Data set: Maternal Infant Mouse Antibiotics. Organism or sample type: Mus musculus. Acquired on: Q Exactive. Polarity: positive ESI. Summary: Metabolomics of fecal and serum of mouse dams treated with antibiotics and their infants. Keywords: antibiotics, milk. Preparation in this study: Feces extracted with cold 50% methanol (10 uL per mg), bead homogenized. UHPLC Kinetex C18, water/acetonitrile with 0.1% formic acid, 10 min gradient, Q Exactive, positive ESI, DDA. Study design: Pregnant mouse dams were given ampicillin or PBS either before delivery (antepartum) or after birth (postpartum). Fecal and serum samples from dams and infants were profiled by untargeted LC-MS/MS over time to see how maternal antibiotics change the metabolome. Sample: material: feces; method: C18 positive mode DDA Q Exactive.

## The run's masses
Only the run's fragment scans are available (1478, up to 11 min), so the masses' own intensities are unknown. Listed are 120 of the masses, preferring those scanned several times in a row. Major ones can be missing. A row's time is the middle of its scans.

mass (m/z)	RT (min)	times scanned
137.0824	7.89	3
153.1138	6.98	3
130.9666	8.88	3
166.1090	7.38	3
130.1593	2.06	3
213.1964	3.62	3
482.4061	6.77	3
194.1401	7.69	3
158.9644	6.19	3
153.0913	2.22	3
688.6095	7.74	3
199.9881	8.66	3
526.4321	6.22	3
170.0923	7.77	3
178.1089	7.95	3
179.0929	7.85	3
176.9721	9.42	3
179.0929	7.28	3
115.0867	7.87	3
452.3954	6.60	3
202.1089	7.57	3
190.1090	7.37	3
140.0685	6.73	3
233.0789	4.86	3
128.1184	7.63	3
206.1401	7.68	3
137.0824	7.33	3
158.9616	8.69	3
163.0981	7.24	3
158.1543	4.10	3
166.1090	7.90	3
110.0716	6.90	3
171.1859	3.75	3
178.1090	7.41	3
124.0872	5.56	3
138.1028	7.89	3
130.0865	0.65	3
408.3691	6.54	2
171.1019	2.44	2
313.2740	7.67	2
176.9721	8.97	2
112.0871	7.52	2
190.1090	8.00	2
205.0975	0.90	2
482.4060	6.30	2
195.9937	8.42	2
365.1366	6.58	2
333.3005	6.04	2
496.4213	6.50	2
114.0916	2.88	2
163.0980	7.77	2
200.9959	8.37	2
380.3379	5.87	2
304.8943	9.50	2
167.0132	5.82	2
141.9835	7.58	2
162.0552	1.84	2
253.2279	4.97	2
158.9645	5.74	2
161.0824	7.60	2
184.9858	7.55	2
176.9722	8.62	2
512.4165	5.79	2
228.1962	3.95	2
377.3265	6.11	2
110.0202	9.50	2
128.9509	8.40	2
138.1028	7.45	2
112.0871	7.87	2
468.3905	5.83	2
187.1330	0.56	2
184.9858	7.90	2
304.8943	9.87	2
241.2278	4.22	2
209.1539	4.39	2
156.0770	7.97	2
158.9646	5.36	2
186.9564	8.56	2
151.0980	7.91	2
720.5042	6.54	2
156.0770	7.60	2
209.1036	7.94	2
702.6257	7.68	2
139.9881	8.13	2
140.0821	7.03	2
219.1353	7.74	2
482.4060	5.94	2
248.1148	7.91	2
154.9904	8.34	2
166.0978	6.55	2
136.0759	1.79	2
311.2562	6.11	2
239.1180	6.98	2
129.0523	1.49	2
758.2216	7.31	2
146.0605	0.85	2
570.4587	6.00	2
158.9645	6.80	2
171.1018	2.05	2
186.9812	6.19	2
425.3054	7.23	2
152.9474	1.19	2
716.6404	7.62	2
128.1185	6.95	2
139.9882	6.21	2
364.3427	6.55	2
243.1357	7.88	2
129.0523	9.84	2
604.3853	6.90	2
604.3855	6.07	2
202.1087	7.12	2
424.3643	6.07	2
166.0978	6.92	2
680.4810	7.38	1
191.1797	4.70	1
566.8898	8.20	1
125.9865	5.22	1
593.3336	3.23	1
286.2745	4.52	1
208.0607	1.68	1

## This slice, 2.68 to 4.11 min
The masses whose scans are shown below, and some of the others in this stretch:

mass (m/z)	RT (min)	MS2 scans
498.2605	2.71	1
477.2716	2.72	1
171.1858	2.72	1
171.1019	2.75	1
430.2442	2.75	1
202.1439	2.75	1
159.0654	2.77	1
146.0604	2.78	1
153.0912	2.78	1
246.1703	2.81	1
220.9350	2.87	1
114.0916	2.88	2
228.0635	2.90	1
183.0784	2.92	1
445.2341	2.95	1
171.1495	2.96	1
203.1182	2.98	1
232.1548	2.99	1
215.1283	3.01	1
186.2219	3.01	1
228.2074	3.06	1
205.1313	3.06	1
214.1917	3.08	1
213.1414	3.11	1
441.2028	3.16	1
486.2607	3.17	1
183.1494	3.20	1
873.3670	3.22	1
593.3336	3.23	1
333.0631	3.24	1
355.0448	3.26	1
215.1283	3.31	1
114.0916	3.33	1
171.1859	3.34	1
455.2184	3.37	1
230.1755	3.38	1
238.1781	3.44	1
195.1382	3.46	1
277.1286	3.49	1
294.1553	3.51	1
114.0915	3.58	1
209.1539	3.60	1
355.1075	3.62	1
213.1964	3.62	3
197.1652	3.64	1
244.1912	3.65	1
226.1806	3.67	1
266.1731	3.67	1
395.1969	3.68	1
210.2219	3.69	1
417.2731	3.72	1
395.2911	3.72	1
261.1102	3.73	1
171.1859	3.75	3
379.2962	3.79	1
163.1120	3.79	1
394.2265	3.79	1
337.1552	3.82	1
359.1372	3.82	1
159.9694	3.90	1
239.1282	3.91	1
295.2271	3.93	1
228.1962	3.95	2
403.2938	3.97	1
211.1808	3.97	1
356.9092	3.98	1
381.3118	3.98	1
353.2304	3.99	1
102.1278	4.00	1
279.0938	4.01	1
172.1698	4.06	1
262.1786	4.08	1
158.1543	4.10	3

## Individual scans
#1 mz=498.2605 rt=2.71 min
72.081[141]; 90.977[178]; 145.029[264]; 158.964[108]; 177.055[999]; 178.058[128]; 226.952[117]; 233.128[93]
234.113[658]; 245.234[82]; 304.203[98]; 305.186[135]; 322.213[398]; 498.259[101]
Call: Ion C27H36N3O6+, likely [M+H]+ of C27H35N3O6; structure open.
Annotated peaks: 72.081 = C4H10N+; 145.029 = C9H5O2+; 177.055 = C10H9O3+; 233.128 = C13H17N2O2+; 234.113 = C13H16NO3+; 304.203 = C17H26N3O2+; 305.186 = C17H25N2O3+; 322.213 = C17H28N3O3+; 498.259 = precursor
Possible structures for C27H35N3O6 [M+H]+ (probability): COc1cc(C=CC(=O)NCCCN(CCCCN)C(=O)C=Cc2ccc(O)c(OC)c2)ccc1O, p=29%; Di-feruloyl-spermidine, COc1cc(C=CC(=O)NCCCCNCCCNC(=O)C=Cc2ccc(O)c(OC)c2)ccc1O, p=17%; COc1cc(C=CC(=O)NCCCCN(CCCN)C(=O)C=Cc2ccc(O)c(OC)c2)ccc1O, p=5%; none of these, p=49%

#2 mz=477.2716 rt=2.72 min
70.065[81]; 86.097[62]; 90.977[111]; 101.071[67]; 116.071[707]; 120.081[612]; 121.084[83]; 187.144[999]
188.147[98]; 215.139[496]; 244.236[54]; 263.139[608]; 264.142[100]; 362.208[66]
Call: Ion C24H37N4O6+, likely [M+H]+ of C24H36N4O6; structure open. Class: Polypeptides.
Annotated peaks: 70.065 = C4H8N+; 86.097 = C5H12N+; 101.071 = C4H9N2O+; 116.071 = C5H10NO2+; 120.081 = C8H10N+; 187.144 = C9H19N2O2+; 215.139 = C10H19N2O3+; 263.139 = C14H19N2O3+; 362.208 = C19H28N3O4+
Possible structures for C24H36N4O6 [M+H]+ (probability): CCC(C)C(NC(=O)C(N)C(C)O)C(=O)NC(Cc1ccccc1)C(=O)N1CCCC1C(=O)O (in silico), p=19%; CC(C)CC(NC(=O)C(N)C(C)O)C(=O)NC(Cc1ccccc1)C(=O)N1CCCC1C(=O)O (in silico), p=3%; none of these, p=78%

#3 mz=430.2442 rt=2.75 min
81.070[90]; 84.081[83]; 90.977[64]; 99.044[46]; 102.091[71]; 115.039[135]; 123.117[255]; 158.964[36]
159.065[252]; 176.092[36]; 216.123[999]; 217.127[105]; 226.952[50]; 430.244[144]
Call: Ion C21H36NO8+, likely [M+H]+ of C21H35NO8; structure open. Class: Carboxylic acids and derivatives.
Annotated peaks: 81.070 = C6H9+; 84.081 = C5H10N+; 99.044 = C5H7O2+; 102.091 = C5H12NO+; 115.039 = C5H7O3+; 123.117 = C9H15+; 159.065 = C7H11O4+; 216.123 = C10H18NO4+; 430.244 = precursor
Possible structures for C21H35NO8 [M+H]+ (probability): COC(=O)CCC(=O)OCCN1C(C)(C)CC(OC(=O)CCC(=O)OC)CC1(C)C, p=58%; none of these, p=42%

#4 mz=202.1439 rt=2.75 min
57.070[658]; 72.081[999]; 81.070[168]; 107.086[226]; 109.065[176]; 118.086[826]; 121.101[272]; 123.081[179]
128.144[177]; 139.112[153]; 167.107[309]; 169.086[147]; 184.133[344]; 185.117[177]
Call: The ion is C10H20NO3+.
Annotated peaks: 57.070 = C4H9+; 72.081 = C4H10N+; 81.070 = C6H9+; 107.086 = C8H11+; 109.065 = C7H9O+; 118.086 = C5H12NO2+ loss of C5H8O; 121.101 = C9H13+; 123.081 = C8H11O+; 128.144 = C8H18N+ loss of C2H2O3; 139.112 = C9H15O+ loss of CH5NO2; 167.107 = C10H15O2+ loss of H2O + NH3; 184.133 = C10H18NO2+ loss of H2O; 185.117 = C10H17O3+ loss of NH3

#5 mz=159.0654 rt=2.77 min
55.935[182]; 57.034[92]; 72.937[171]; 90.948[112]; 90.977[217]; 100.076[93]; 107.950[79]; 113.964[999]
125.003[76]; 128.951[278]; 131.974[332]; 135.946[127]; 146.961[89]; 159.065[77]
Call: The ion is C7H11O4+. Possibly formed in the source. Some main peaks are unassigned, so the spectrum may be mixed.

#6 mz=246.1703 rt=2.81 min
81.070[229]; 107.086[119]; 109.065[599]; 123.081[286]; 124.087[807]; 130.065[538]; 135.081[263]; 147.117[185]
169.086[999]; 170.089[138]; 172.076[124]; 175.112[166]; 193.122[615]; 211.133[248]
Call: The ion is C12H24NO4+.
Annotated peaks: 81.070 = C6H9+; 107.086 = C8H11+; 109.065 = C7H9O+; 123.081 = C8H11O+; 135.081 = C9H11O+; 147.117 = C11H15+; 169.086 = C9H13O3+; 175.112 = C12H15O+; 193.122 = C12H17O2+ loss of 2 H2O + NH3; 211.133 = C12H19O3+ loss of H2O + NH3

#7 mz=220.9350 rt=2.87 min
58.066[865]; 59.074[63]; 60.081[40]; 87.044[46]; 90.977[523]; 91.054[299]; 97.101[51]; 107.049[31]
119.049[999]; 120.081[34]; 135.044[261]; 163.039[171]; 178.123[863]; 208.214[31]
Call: No confident match or formula.

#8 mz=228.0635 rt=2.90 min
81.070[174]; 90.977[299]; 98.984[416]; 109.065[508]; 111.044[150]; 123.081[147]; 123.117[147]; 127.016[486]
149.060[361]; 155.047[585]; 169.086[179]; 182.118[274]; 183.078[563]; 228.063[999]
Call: Ion C11H11NNaO3+, likely [M+Na]+ of C11H11NO3; structure open. This ion alone may not settle the call.
Annotated peaks: 81.070 = C6H9+; 109.065 = C7H9O+; 111.044 = C6H7O2+; 123.081 = C8H11O+; 127.016 = C7H4NaO+; 149.060 = C9H9O2+ loss of C2H2NNaO; 155.047 = C9H8NaO+ loss of C2H3NO2; 228.063 = precursor

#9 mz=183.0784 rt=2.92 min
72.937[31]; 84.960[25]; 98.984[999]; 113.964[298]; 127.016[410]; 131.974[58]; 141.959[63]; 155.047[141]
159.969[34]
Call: Triethyl phosphate, CCOP(=O)(OCC)OCC; C6H15O4P, [M+H]+. No standard was run. Class: Organic phosphoric acids and derivatives.
Annotated peaks: 98.984 = H4O4P+ loss of C6H12; 127.016 = C2H8O4P+ loss of C4H8; 155.047 = C4H12O4P+ loss of C2H4
Possible structures for C6H15O4P [M+H]+ (probability): Triethyl phosphate, CCOP(=O)(OCC)OCC, p=97%; none of these, p=3%

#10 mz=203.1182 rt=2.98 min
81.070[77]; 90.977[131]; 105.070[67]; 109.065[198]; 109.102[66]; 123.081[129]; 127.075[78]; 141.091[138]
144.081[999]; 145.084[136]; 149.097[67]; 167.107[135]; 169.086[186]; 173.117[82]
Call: Ion C12H15N2O+, likely [M+H]+ of C12H14N2O; structure open.
Annotated peaks: 81.070 = C6H9+; 105.070 = C8H9+ loss of C4H6N2O; 109.065 = C7H9O+ loss of C5H6N2; 109.102 = C8H13+ loss of C4H2N2O; 123.081 = C8H11O+ loss of C4H4N2; 144.081 = C10H10N+ loss of C2H5NO; 149.097 = C10H13O+ loss of C2H2N2

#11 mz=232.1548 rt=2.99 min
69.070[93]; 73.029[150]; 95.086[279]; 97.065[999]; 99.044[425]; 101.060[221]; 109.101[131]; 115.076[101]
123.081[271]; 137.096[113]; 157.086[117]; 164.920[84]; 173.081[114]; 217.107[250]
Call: Ion C11H22NO4+, likely [M+NH4]+ of C11H18O4; structure open.
Annotated peaks: 69.070 = C5H9+; 73.029 = C3H5O2+; 95.086 = C7H11+; 97.065 = C6H9O+; 99.044 = C5H7O2+; 101.060 = C5H9O2+; 109.101 = C8H13+; 115.076 = C6H11O2+; 123.081 = C8H11O+; 137.096 = C9H13O+; 157.086 = C8H13O3+ loss of C3H9NO; 173.081 = C8H13O4+ loss of C3H9N

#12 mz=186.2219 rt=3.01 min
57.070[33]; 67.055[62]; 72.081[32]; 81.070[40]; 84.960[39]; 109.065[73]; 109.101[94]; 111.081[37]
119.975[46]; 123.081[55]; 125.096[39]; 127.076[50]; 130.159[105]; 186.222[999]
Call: The ion is C12H28N+.

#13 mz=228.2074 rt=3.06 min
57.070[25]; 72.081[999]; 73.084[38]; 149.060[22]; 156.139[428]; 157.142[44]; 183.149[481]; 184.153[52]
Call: The ion is C12H26N3O+.
Annotated peaks: 72.081 = C4H10N+; 156.139 = C9H18NO+ loss of C3H8N2; 183.149 = C10H19N2O+ loss of C2H7N

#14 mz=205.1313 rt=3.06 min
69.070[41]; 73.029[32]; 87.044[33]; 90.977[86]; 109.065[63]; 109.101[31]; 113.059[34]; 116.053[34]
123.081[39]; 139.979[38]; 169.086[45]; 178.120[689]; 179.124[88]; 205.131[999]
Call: The ion is C10H18N2NaO+. A better scan would help confirm this.
Annotated peaks: 69.070 = C5H9+; 109.065 = C7H9O+ loss of C3H9N2Na; 109.101 = C8H13+ loss of C2H5N2NaO; 123.081 = C8H11O+ loss of C2H7N2Na; 178.120 = C9H17NNaO+ loss of HCN; 205.131 = precursor

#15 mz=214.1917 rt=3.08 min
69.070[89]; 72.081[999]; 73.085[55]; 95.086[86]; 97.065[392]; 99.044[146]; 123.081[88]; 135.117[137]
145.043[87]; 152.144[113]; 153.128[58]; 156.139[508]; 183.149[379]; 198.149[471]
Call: Losses from the precursor: CH5N to 183.149. By mass alone: 156.139 C9H18NO+, 153.128 C10H17O+, 152.144 C10H18N+, 97.065 C6H9O+, 95.086 C7H11+, 72.081 C4H10N+, 69.070 C5H9+.

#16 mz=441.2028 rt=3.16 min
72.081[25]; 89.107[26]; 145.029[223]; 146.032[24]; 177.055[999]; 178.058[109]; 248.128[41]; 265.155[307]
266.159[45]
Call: Diferuloyl putrescine, C24H28N2O6, [M+H]+, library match (level 2). SMILES COc1cc(C=CC(=O)NCCCCNC(=O)C=Cc2ccc(O)c(OC)c2)ccc1O.
Annotated peaks: 145.029 = C9H5O2+; 177.055 = C10H9O3+ feruloyl acylium; 248.128 = C14H18NO3+ (*CCCCNC(=O)C=Cc1ccc(O)c(OC)c1); 265.155 = C14H21N2O3+ (*NCCCCNC(=O)C=Cc1ccc(O)c(OC)c1)

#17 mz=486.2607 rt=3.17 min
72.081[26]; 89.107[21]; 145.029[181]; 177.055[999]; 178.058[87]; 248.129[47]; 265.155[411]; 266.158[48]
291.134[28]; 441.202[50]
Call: Tentative composition C26H36N3O6+. This ion alone may not settle the call.
Annotated peaks: 145.029 = C9H5O2+; 177.055 = C10H9O3+; 248.129 = C14H18NO3+; 265.155 = C14H21N2O3+; 441.202 = C24H29N2O6+ loss of C2H7N

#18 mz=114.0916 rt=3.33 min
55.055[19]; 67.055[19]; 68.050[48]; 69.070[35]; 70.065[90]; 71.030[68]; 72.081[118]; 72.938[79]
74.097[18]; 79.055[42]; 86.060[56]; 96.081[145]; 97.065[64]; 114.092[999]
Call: The ion is C6H12NO+.
Annotated peaks: 55.055 = C4H7+ loss of C2H5NO; 67.055 = C5H7+ loss of CH5NO; 68.050 = C4H6N+ loss of C2H6O; 69.070 = C5H9+ loss of CH3NO; 70.065 = C4H8N+ loss of C2H4O; 72.081 = C4H10N+ loss of C2H2O; 79.055 = C6H7+ loss of H2O + NH3; 86.060 = C4H8NO+ loss of C2H4; 96.081 = C6H10N+ loss of H2O; 97.065 = C6H9O+ loss of NH3; 114.092 = precursor

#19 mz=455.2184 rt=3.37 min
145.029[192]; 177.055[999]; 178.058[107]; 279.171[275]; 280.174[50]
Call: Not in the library, but it fragments like Diferuloyl putrescine (COc1cc(C=CC(=O)NCCCCNC(=O)C=Cc2ccc(O)c(OC)c2)ccc1O) offset by +14.0157 = +CH2. (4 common, 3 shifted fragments) That gives C25H30N2O6 ([M+H]+). Probably one more CH2 (methylated form or homolog); the site is not known. The link is tentative.
Annotated peaks: 145.029 = C9H5O2+; 177.055 = C10H9O3+; 279.171 = C15H23N2O3+

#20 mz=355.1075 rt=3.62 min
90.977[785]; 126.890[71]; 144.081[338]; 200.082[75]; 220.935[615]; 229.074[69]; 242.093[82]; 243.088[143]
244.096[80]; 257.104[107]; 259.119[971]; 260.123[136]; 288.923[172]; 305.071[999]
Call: Ion C14H19N4O5S+, likely [M+H]+ of C14H18N4O5S; structure open. A better scan would help confirm this.
Annotated peaks: 144.081 = C10H10N+; 200.082 = C11H10N3O+; 242.093 = C13H12N3O2+; 243.088 = C12H11N4O2+; 257.104 = C13H13N4O2+; 259.119 = C13H15N4O2+ loss of CH4O3S; 305.071 = C13H13N4O3S+

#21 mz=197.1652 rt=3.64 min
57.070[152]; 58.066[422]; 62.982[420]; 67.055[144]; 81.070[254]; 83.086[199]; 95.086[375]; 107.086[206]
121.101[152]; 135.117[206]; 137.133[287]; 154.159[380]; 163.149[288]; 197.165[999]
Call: Tentative composition C11H21N2O+.
Annotated peaks: 57.070 = C4H9+; 58.066 = C3H8N+; 67.055 = C5H7+; 81.070 = C6H9+; 83.086 = C6H11+; 95.086 = C7H11+; 107.086 = C8H11+ loss of C3H10N2O; 121.101 = C9H13+ loss of C2H8N2O; 135.117 = C10H15+ loss of CH6N2O; 137.133 = C10H17+ loss of CH4N2O; 154.159 = C10H20N+ loss of HNCO; 197.165 = precursor
Possible structures for C11H20N2O [M+H]+ (probability): [3-(aminomethyl)-3,5,5-trimethylcyclohexyl] cyanate, CC1(C)CC(OC#N)CC(C)(CN)C1, p=21%; none of these, p=79%

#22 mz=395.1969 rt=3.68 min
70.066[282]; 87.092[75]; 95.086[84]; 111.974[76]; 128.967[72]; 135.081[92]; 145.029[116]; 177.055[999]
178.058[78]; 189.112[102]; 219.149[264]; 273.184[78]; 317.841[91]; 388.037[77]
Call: Ion C23H27N2O4+, likely [M+H]+ of C23H26N2O4; structure open.
Annotated peaks: 70.066 = C4H8N+; 87.092 = C4H11N2+; 95.086 = C7H11+; 135.081 = C9H11O+; 145.029 = C9H5O2+; 177.055 = C10H9O3+; 189.112 = C9H17O4+; 219.149 = C13H19N2O+

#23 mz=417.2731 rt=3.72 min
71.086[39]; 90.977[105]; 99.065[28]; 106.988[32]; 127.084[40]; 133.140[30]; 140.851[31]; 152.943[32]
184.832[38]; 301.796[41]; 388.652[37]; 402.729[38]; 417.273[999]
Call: The ion is C22H38N2NaO4+. This ion alone may not settle the call.

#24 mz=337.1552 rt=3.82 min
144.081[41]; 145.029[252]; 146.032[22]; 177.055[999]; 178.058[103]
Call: [M+H]+ of C20H20N2O3, probably COc1cc(C=CC(=O)NCCc2c[nH]c3ccccc23)ccc1O.
Annotated peaks: 144.081 = C10H10N+ (*CCc1c[nH]c2ccccc12); 145.029 = C9H5O2+; 177.055 = C10H9O3+ feruloyl acylium
Possible structures for C20H20N2O3 [M+H]+ (probability): COc1cc(C=CC(=O)NCCc2c[nH]c3ccccc23)ccc1O, p=76%; none of these, p=24%

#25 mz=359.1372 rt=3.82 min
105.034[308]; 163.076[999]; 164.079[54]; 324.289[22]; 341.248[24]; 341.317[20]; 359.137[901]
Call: Elutes with scan 24, and together they fit one molecule, C20H20N2O3, as [M+H]+ there and [M+Na]+ here. [M+Na]+ of C20H20N2O3, probably COc1cc(C=CC(=O)NCCc2c[nH]c3ccccc23)ccc1O. This ion alone may not settle the call.
Annotated peaks: 105.034 = C7H5O+; 163.076 = C10H11O2+; 359.137 = precursor

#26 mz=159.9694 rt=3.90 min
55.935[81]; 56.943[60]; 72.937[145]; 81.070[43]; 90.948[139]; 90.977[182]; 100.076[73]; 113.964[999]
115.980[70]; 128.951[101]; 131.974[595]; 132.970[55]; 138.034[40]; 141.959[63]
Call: Likely inorganic or metal-containing ion.

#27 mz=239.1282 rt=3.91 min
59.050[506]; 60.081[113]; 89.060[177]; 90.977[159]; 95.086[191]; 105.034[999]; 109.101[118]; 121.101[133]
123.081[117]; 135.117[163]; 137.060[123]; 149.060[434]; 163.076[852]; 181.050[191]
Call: Tentative composition C13H19O4+.
Annotated peaks: 59.050 = C3H7O+; 89.060 = C4H9O2+; 95.086 = C7H11+; 105.034 = C7H5O+; 109.101 = C8H13+; 121.101 = C9H13+; 123.081 = C8H11O+; 135.117 = C10H15+; 137.060 = C8H9O2+; 149.060 = C9H9O2+ loss of C4H10O2; 163.076 = C10H11O2+ loss of C3H8O2; 181.050 = C9H9O4+ loss of C4H10

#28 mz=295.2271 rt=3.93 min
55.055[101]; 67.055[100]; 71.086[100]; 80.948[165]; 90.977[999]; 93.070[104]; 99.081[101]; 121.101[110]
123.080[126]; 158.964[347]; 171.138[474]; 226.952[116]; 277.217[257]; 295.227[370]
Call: The ion is C18H31O3+.

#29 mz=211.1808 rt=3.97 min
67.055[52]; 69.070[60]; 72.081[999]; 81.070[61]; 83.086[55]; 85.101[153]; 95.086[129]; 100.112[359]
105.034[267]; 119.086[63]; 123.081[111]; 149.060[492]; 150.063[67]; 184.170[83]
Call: Ion C12H23N2O+, likely [M+H]+ of C12H22N2O; structure open.
Annotated peaks: 67.055 = C5H7+; 69.070 = C5H9+; 72.081 = C4H10N+; 81.070 = C6H9+; 83.086 = C6H11+; 85.101 = C6H13+; 95.086 = C7H11+; 100.112 = C6H14N+; 105.034 = C7H5O+; 119.086 = C9H11+; 123.081 = C8H11O+ loss of C4H12N2; 184.170 = C11H22NO+ loss of HCN

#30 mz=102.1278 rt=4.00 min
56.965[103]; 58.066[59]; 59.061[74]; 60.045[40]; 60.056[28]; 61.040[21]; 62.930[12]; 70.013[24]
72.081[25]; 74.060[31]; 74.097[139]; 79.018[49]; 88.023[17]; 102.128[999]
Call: Ion C6H16N+, likely [M+H]+ of C6H15N; structure open.

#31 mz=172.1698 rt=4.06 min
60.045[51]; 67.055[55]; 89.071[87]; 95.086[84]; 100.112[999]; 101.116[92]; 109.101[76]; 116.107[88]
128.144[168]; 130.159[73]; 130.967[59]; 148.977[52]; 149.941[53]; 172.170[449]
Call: Ion C10H22NO+, likely [M+H]+ of C10H21NO; structure open.
Annotated peaks: 60.045 = C2H6NO+; 67.055 = C5H7+; 95.086 = C7H11+; 100.112 = C6H14N+ loss of C4H8O; 109.101 = C8H13+; 116.107 = C6H14NO+ loss of C4H8; 128.144 = C8H18N+ loss of C2H4O; 130.159 = C8H20N+ loss of C2H2O; 172.170 = precursor

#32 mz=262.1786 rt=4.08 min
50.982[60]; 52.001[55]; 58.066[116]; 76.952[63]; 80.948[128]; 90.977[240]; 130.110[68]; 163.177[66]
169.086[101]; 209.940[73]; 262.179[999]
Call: Tentative composition C14H25NNaO2+. This ion alone may not settle the call.

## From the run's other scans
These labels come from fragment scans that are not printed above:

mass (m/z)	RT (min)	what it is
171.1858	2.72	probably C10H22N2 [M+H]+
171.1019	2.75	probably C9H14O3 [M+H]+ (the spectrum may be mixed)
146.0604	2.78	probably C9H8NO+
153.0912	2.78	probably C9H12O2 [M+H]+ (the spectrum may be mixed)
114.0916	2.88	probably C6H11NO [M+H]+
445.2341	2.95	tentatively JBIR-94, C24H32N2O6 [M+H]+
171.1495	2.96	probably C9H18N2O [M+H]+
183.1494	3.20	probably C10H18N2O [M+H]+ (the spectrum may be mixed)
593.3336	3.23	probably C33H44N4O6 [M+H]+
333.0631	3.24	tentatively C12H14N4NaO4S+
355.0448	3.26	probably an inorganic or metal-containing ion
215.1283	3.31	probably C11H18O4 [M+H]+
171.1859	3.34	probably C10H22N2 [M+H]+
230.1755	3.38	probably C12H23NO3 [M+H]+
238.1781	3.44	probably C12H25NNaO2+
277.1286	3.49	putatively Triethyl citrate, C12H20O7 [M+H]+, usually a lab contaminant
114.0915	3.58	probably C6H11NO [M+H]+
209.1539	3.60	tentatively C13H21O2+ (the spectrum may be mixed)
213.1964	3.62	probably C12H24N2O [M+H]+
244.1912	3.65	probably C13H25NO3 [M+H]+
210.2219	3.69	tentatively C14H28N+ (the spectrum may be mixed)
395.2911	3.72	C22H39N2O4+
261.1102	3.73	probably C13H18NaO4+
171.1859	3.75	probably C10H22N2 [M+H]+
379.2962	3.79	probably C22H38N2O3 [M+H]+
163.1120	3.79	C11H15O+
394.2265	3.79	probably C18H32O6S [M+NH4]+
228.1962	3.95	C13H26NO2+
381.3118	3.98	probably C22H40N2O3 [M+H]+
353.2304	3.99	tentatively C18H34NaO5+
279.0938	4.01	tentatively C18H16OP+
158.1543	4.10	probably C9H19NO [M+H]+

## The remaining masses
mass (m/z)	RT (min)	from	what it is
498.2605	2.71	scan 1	probably C27H35N3O6 [M+H]+
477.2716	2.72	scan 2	probably C24H36N4O6 [M+H]+
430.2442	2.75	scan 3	probably C21H35NO8 [M+H]+
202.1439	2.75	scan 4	C10H20NO3+
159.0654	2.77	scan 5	probably C7H11O4+ (the spectrum may be mixed)
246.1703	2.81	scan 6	C12H24NO4+
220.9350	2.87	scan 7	no label
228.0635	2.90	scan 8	probably C11H11NO3 [M+Na]+
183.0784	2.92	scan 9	Triethyl phosphate, C6H15O4P [M+H]+, usually a lab contaminant
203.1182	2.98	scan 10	probably C12H14N2O [M+H]+
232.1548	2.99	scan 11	probably C11H18O4 [M+NH4]+
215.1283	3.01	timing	probably [M+H]+ of the molecule that gives 232.1548 (C11H18O4)
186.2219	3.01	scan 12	probably C12H28N+
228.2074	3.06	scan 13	C12H26N3O+
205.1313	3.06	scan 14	probably C10H18N2NaO+
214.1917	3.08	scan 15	no label
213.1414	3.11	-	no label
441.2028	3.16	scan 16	putatively Diferuloyl putrescine, C24H28N2O6 [M+H]+
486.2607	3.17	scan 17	tentatively C26H36N3O6+
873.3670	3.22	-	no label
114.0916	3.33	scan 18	C6H12NO+
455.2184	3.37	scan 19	probably C25H30N2O6 [M+H]+
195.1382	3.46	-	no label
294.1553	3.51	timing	probably [M+NH4]+ of the molecule that gives 277.1286 (putatively Triethyl citrate), usually a lab contaminant
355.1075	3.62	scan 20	probably C14H18N4O5S [M+H]+
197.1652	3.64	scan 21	tentatively C11H21N2O+
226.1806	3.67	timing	probably [M+H-H2O]+ of the molecule that gives 244.1912 (C13H25NO3)
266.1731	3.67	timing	probably [M+Na]+ of the molecule that gives 244.1912 (C13H25NO3)
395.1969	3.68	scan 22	probably C23H26N2O4 [M+H]+
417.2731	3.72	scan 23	probably C22H38N2NaO4+
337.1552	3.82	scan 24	likely COc1cc(C=CC(=O)NCCc2c[nH]c3ccccc23)ccc1O, C20H20N2O3 [M+H]+
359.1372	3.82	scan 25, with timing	probably [M+Na]+ of the molecule that gives 337.1552 (likely COc1cc(C=CC(=O)NCCc2c[nH]c3ccccc23)ccc1O)
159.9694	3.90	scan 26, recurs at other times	probably an inorganic or metal-containing ion (perhaps background, or a peak's tail)
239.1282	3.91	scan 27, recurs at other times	tentatively C13H19O4+ (perhaps background, or a peak's tail)
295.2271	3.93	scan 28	probably C18H31O3+
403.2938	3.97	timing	probably [M+Na]+ of the molecule that gives 381.3118 (C22H40N2O3)
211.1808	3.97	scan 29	probably C12H22N2O [M+H]+
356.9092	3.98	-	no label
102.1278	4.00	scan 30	probably C6H15N [M+H]+
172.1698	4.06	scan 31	probably C10H21NO [M+H]+
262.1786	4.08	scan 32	tentatively C14H25NNaO2+

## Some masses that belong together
- At 2.99 min, 2 masses probably come from one molecule, C11H18O4: 232.1548 [M+NH4]+ and 215.1283 [M+H]+.
- At 3.49 min, 2 masses probably come from one molecule, putatively Triethyl citrate (C12H20O7), usually a lab contaminant: 277.1286 [M+H]+ and 294.1553 [M+NH4]+.
- At 3.65 min, 3 masses probably come from one molecule, C13H25NO3: 244.1912 [M+H]+, 266.1731 [M+Na]+ and 226.1806 [M+H-H2O]+.
- At 3.82 min, 2 masses probably come from one molecule, likely COc1cc(C=CC(=O)NCCc2c[nH]c3ccccc23)ccc1O (C20H20N2O3): 337.1552 [M+H]+ and 359.1372 [M+Na]+.
- At 3.98 min, 2 masses probably come from one molecule, C22H40N2O3: 381.3118 [M+H]+ and 403.2938 [M+Na]+.